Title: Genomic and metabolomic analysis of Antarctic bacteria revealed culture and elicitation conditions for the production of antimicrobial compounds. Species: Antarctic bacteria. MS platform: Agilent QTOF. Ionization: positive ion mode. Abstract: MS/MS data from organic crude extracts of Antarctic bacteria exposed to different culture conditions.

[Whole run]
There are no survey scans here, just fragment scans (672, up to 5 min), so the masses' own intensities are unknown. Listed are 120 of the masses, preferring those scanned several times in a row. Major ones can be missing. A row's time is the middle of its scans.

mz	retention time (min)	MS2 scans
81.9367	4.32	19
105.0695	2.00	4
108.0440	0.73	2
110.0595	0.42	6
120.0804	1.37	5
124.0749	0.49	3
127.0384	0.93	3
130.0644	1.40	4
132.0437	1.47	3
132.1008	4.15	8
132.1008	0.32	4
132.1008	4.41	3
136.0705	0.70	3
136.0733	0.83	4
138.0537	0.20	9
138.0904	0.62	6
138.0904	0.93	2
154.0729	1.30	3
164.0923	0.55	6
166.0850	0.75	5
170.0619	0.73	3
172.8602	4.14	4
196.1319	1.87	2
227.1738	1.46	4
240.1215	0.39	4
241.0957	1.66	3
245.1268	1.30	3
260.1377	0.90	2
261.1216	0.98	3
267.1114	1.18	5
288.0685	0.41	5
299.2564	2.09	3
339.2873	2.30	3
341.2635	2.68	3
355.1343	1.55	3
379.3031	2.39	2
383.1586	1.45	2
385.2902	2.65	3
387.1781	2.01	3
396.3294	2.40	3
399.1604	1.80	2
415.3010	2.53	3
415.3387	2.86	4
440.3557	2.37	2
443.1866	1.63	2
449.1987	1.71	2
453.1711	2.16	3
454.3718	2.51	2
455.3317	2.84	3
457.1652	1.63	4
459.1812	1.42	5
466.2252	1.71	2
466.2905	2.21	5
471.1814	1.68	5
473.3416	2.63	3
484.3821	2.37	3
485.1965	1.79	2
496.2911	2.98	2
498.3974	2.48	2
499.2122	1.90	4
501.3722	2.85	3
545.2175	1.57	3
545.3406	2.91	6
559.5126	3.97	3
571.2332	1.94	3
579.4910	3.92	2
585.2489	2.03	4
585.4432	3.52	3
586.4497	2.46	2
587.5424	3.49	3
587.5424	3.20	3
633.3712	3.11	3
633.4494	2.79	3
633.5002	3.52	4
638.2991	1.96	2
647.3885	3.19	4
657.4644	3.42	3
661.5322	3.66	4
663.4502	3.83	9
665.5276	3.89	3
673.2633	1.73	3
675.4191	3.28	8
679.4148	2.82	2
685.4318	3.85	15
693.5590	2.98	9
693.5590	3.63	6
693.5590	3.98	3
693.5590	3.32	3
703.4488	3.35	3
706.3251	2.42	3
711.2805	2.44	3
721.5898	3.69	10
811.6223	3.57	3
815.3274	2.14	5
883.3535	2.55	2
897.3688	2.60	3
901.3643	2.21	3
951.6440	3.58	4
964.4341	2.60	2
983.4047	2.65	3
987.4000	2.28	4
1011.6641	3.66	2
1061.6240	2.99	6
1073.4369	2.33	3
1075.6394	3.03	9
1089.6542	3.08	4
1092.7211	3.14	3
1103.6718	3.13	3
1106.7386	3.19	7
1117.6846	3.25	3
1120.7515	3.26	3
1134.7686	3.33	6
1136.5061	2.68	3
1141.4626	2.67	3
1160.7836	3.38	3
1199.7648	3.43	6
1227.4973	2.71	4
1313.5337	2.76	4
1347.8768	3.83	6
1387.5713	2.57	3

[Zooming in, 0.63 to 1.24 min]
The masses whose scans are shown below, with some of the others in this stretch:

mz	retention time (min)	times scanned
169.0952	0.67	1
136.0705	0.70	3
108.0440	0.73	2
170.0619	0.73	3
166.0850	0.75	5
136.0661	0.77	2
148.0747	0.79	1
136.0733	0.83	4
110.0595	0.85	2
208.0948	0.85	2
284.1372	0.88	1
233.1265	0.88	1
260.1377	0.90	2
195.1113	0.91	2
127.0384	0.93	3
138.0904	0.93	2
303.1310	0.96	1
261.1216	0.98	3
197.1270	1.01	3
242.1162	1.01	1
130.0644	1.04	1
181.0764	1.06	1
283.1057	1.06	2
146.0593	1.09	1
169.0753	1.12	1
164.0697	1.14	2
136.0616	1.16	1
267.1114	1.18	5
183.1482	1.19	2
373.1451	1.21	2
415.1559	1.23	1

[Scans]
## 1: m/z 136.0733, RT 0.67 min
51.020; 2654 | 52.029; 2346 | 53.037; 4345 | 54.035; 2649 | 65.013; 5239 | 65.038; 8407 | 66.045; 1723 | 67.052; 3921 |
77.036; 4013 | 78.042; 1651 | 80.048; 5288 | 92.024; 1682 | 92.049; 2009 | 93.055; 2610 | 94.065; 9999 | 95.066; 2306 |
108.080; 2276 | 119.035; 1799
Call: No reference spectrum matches. No formula scored well. Small ions: 92.049 C6H6N+, 54.035 C3H4N+.

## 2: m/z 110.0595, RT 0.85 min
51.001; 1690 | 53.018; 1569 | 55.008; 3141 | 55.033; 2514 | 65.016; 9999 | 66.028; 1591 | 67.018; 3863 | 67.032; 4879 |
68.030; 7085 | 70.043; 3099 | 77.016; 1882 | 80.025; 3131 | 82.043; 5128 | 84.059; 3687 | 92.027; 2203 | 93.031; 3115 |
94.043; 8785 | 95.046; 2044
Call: Tentative composition C6H8NO+.

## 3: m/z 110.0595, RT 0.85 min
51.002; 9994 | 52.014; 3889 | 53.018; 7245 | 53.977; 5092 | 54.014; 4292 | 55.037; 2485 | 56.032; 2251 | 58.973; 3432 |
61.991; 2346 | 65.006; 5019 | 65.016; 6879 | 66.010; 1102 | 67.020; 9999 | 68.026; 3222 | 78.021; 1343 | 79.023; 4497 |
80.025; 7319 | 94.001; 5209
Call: Tentative composition C6H8NO+. Much of the strong signal is not assigned to this ion.

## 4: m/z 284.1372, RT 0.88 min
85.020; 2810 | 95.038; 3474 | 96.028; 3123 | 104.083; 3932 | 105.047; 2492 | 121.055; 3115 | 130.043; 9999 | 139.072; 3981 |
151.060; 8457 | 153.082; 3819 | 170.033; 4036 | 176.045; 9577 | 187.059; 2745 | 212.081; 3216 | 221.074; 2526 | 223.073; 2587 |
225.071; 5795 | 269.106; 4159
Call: Tentative composition C16H18N3O2+. This scan alone may not settle the call.

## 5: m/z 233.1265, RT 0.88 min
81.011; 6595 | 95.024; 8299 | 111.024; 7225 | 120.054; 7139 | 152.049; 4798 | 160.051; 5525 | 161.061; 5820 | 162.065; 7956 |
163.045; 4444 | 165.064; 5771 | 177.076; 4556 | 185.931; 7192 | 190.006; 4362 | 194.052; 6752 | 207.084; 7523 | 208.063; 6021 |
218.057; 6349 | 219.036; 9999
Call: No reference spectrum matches. No formula scored well. Losses from the precursor: C5H8 to 165.064.

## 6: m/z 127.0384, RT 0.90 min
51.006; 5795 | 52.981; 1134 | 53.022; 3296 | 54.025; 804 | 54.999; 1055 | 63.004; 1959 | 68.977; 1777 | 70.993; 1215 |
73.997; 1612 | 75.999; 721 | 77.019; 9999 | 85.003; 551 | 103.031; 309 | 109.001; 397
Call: Ion formula C6H7O3+; adduct and structure open. This scan alone may not settle the call. Much of the strong signal is not assigned to this ion.

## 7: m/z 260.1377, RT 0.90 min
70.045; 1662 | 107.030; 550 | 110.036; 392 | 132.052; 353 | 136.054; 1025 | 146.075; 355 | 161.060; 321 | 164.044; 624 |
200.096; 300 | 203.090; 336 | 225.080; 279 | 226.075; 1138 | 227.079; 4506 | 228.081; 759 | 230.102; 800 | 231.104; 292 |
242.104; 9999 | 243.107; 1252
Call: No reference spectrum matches. Candidate ion formulas, none certain: C14H18N3O2+, score 0.36.

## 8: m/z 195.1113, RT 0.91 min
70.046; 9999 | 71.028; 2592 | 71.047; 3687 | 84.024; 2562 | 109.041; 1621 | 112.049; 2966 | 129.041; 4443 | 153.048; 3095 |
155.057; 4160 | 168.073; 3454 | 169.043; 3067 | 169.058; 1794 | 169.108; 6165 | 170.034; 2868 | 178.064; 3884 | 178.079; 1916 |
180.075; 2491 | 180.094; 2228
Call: Tentative composition C10H15N2O2+. This scan alone may not settle the call.

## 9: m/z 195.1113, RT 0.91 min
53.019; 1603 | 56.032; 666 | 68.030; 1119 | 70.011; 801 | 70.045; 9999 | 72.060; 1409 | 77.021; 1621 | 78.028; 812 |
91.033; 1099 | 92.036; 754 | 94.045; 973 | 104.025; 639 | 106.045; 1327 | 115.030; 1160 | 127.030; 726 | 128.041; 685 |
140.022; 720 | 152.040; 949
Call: Tentative composition C10H15N2O2+. This scan alone may not settle the call. Much of the strong signal is not assigned to this ion.

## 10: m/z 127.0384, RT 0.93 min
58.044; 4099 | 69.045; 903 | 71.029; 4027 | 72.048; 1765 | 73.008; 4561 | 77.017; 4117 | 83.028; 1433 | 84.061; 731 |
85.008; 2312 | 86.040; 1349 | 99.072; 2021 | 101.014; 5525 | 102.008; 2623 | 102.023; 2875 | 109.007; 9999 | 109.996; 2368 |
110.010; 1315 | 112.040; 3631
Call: Ion formula C6H7O3+; adduct and structure open. This scan alone may not settle the call.

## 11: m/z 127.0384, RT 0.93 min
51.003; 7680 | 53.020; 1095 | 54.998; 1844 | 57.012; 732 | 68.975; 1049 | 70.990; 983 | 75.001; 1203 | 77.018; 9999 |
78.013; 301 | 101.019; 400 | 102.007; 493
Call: Ion formula C6H7O3+; adduct and structure open. This scan alone may not settle the call. Much of the strong signal is not assigned to this ion.

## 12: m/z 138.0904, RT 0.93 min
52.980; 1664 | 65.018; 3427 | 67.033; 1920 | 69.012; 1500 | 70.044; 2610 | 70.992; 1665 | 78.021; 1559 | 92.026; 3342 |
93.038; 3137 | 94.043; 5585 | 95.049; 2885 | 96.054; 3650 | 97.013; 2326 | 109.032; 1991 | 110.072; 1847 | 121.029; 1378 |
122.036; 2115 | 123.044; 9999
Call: Tentative composition C8H12NO+. Much of the strong signal is not assigned to this ion.

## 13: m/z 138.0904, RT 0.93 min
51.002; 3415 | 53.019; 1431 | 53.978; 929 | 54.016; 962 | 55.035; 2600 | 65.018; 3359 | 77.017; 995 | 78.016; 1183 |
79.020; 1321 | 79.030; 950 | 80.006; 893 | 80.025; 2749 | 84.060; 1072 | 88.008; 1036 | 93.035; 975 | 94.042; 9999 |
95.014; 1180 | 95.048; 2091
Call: Tentative composition C8H12NO+. Much of the strong signal is not assigned to this ion.

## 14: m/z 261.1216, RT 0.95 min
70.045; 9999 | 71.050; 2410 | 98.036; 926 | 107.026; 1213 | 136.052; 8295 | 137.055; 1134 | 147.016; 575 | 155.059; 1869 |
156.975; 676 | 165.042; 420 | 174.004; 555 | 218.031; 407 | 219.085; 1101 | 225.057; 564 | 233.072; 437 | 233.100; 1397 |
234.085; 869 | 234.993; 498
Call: Ion formula C14H17N2O3+; adduct and structure open. This scan alone may not settle the call.

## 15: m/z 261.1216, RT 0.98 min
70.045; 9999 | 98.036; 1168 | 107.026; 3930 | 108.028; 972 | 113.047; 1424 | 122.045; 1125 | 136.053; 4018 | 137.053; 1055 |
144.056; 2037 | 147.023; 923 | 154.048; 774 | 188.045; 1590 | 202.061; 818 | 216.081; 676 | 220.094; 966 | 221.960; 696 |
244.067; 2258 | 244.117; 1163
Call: Ion formula C14H17N2O3+; adduct and structure open. This scan alone may not settle the call. Much of the strong signal is not assigned to this ion.

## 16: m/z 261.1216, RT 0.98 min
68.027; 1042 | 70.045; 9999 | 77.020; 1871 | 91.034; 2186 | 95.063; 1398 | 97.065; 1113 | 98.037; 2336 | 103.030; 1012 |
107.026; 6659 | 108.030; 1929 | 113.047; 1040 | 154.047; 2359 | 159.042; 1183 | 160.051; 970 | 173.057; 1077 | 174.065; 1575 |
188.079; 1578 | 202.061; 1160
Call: Ion formula C14H17N2O3+; adduct and structure open. This scan alone may not settle the call. Much of the strong signal is not assigned to this ion.

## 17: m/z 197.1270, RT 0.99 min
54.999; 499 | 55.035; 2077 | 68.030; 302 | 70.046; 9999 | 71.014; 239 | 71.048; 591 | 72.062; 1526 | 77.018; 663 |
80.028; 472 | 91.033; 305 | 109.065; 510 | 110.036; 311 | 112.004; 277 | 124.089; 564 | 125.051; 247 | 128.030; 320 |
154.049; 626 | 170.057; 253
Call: Ion formula C10H17N2O2+; adduct and structure open. This scan alone may not settle the call. Much of the strong signal is not assigned to this ion.

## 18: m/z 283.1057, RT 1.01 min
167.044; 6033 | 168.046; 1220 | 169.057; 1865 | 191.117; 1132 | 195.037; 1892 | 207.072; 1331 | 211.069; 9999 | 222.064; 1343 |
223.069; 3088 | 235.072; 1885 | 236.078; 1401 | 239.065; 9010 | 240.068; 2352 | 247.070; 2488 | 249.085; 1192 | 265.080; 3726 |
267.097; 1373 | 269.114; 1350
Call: Ion formula C16H15N2O3+; adduct and structure open. This scan alone may not settle the call. Much of the strong signal is not assigned to this ion.

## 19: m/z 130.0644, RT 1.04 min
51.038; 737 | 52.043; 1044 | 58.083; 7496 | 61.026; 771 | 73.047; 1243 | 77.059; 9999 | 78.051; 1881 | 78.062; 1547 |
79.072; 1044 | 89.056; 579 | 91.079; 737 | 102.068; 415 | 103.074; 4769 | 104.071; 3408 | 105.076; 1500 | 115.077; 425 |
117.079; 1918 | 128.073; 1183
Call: Tentative composition C9H8N+. This scan alone may not settle the call. Much of the strong signal is not assigned to this ion.

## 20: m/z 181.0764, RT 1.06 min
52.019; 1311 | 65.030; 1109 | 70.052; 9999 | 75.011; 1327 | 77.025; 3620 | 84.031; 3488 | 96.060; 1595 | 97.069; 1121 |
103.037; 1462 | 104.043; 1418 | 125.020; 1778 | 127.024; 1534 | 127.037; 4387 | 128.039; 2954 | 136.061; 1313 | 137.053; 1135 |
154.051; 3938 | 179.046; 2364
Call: Ion formula C12H9N2+; adduct and structure open. This scan alone may not settle the call. Much of the strong signal is not assigned to this ion.

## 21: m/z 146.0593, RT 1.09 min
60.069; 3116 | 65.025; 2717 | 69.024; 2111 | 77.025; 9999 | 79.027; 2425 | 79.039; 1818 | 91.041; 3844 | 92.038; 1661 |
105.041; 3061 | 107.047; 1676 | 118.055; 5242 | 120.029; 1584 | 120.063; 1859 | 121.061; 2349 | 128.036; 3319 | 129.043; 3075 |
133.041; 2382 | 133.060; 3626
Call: Tentative composition C9H8NO+.

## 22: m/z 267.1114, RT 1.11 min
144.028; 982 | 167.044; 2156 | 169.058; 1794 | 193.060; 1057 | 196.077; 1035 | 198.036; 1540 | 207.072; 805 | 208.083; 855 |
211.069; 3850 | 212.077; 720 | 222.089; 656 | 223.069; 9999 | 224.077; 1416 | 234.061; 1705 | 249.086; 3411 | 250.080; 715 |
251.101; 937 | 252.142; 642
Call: Tentative composition C16H15N2O2+. This scan alone may not settle the call. Much of the strong signal is not assigned to this ion.

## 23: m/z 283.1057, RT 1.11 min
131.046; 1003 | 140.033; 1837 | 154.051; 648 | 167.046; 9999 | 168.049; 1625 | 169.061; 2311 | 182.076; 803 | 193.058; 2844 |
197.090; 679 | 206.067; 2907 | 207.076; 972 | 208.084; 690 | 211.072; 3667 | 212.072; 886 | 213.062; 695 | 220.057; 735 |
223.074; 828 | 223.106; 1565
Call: Ion C16H15N2O3+, likely [M+H]+ of C16H14N2O3; structure open. Class: Harmala alkaloids. This scan alone may not settle the call.
Peak assignments:
- 131.046 C4H7N2O3+
- 140.033 C6H6NO3+
- 167.046 C7H7N2O3+
- 169.061 C7H9N2O3+
- 207.076 C10H11N2O3+
- 212.072 C13H10NO2+
- 223.074 C15H11O2+

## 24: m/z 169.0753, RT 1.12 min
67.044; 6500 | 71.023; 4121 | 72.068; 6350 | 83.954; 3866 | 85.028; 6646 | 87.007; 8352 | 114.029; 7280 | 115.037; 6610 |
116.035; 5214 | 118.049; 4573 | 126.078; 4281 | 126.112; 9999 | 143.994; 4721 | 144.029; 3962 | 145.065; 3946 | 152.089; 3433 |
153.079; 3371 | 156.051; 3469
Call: Ion formula C11H9N2+; adduct and structure open. This scan alone may not settle the call. Much of the strong signal is not assigned to this ion.

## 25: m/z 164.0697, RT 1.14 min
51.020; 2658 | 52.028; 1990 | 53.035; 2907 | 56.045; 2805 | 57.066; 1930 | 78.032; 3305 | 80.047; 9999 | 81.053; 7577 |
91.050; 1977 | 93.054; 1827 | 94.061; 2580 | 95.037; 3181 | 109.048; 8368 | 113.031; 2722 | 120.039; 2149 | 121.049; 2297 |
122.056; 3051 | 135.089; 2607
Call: Ion formula C9H10NO2+; adduct and structure open. Much of the strong signal is not assigned to this ion.

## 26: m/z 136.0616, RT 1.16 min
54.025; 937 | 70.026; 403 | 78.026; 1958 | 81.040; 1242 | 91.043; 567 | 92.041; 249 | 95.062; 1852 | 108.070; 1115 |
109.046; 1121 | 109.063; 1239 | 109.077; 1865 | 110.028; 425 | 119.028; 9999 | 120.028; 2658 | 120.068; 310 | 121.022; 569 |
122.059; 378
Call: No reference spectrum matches. No formula scored well.

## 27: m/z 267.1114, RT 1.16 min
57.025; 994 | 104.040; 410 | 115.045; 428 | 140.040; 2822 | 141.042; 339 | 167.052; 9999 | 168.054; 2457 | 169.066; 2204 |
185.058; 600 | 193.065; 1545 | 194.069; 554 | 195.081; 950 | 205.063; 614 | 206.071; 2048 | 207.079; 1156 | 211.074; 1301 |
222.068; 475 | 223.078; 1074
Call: Tentative composition C16H15N2O2+. This scan alone may not settle the call. Much of the strong signal is not assigned to this ion.

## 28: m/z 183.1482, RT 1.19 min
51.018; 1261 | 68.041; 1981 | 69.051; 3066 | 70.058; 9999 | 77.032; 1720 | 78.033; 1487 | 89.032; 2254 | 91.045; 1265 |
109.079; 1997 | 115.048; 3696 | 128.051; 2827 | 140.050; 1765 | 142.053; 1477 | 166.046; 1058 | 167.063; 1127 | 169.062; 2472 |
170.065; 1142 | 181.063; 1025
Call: Ion formula C10H19N2O+; adduct and structure open. This scan alone may not settle the call. Much of the strong signal is not assigned to this ion.

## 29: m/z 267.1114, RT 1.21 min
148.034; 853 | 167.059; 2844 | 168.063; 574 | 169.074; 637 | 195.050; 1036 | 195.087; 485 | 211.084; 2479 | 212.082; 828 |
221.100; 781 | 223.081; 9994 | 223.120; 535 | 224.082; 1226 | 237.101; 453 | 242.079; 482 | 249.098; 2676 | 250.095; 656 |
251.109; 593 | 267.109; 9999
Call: Tentative composition C16H15N2O2+.

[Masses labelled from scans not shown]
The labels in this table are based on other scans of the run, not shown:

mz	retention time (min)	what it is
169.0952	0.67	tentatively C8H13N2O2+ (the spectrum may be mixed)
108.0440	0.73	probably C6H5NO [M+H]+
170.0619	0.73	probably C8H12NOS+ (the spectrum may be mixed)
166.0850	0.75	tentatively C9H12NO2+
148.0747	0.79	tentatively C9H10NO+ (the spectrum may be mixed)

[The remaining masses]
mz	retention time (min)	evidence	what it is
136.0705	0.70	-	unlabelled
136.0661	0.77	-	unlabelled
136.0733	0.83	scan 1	unlabelled
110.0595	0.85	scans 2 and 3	tentatively C6H8NO+
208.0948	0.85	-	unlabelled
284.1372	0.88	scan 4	tentatively C16H18N3O2+
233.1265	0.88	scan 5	unlabelled
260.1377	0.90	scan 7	unlabelled
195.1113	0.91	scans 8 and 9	tentatively C10H15N2O2+
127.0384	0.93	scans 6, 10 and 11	probably C6H7O3+ (the spectrum may be mixed)
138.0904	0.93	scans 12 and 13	tentatively C8H12NO+ (the spectrum may be mixed)
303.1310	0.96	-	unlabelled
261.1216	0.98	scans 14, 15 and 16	probably C14H17N2O3+
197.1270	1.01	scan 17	probably C10H17N2O2+ (the spectrum may be mixed)
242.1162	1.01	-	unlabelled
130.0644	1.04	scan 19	tentatively C9H8N+ (the spectrum may be mixed)
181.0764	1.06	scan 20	probably C12H9N2+ (the spectrum may be mixed)
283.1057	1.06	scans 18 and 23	probably C16H14N2O3 [M+H]+
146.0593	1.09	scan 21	tentatively C9H8NO+
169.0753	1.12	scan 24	probably C11H9N2+ (the spectrum may be mixed)
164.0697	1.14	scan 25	probably C9H10NO2+ (the spectrum may be mixed)
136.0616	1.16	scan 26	unlabelled
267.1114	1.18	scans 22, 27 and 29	tentatively C16H15N2O2+ (the spectrum may be mixed)
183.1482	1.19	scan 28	probably C10H19N2O+ (the spectrum may be mixed)
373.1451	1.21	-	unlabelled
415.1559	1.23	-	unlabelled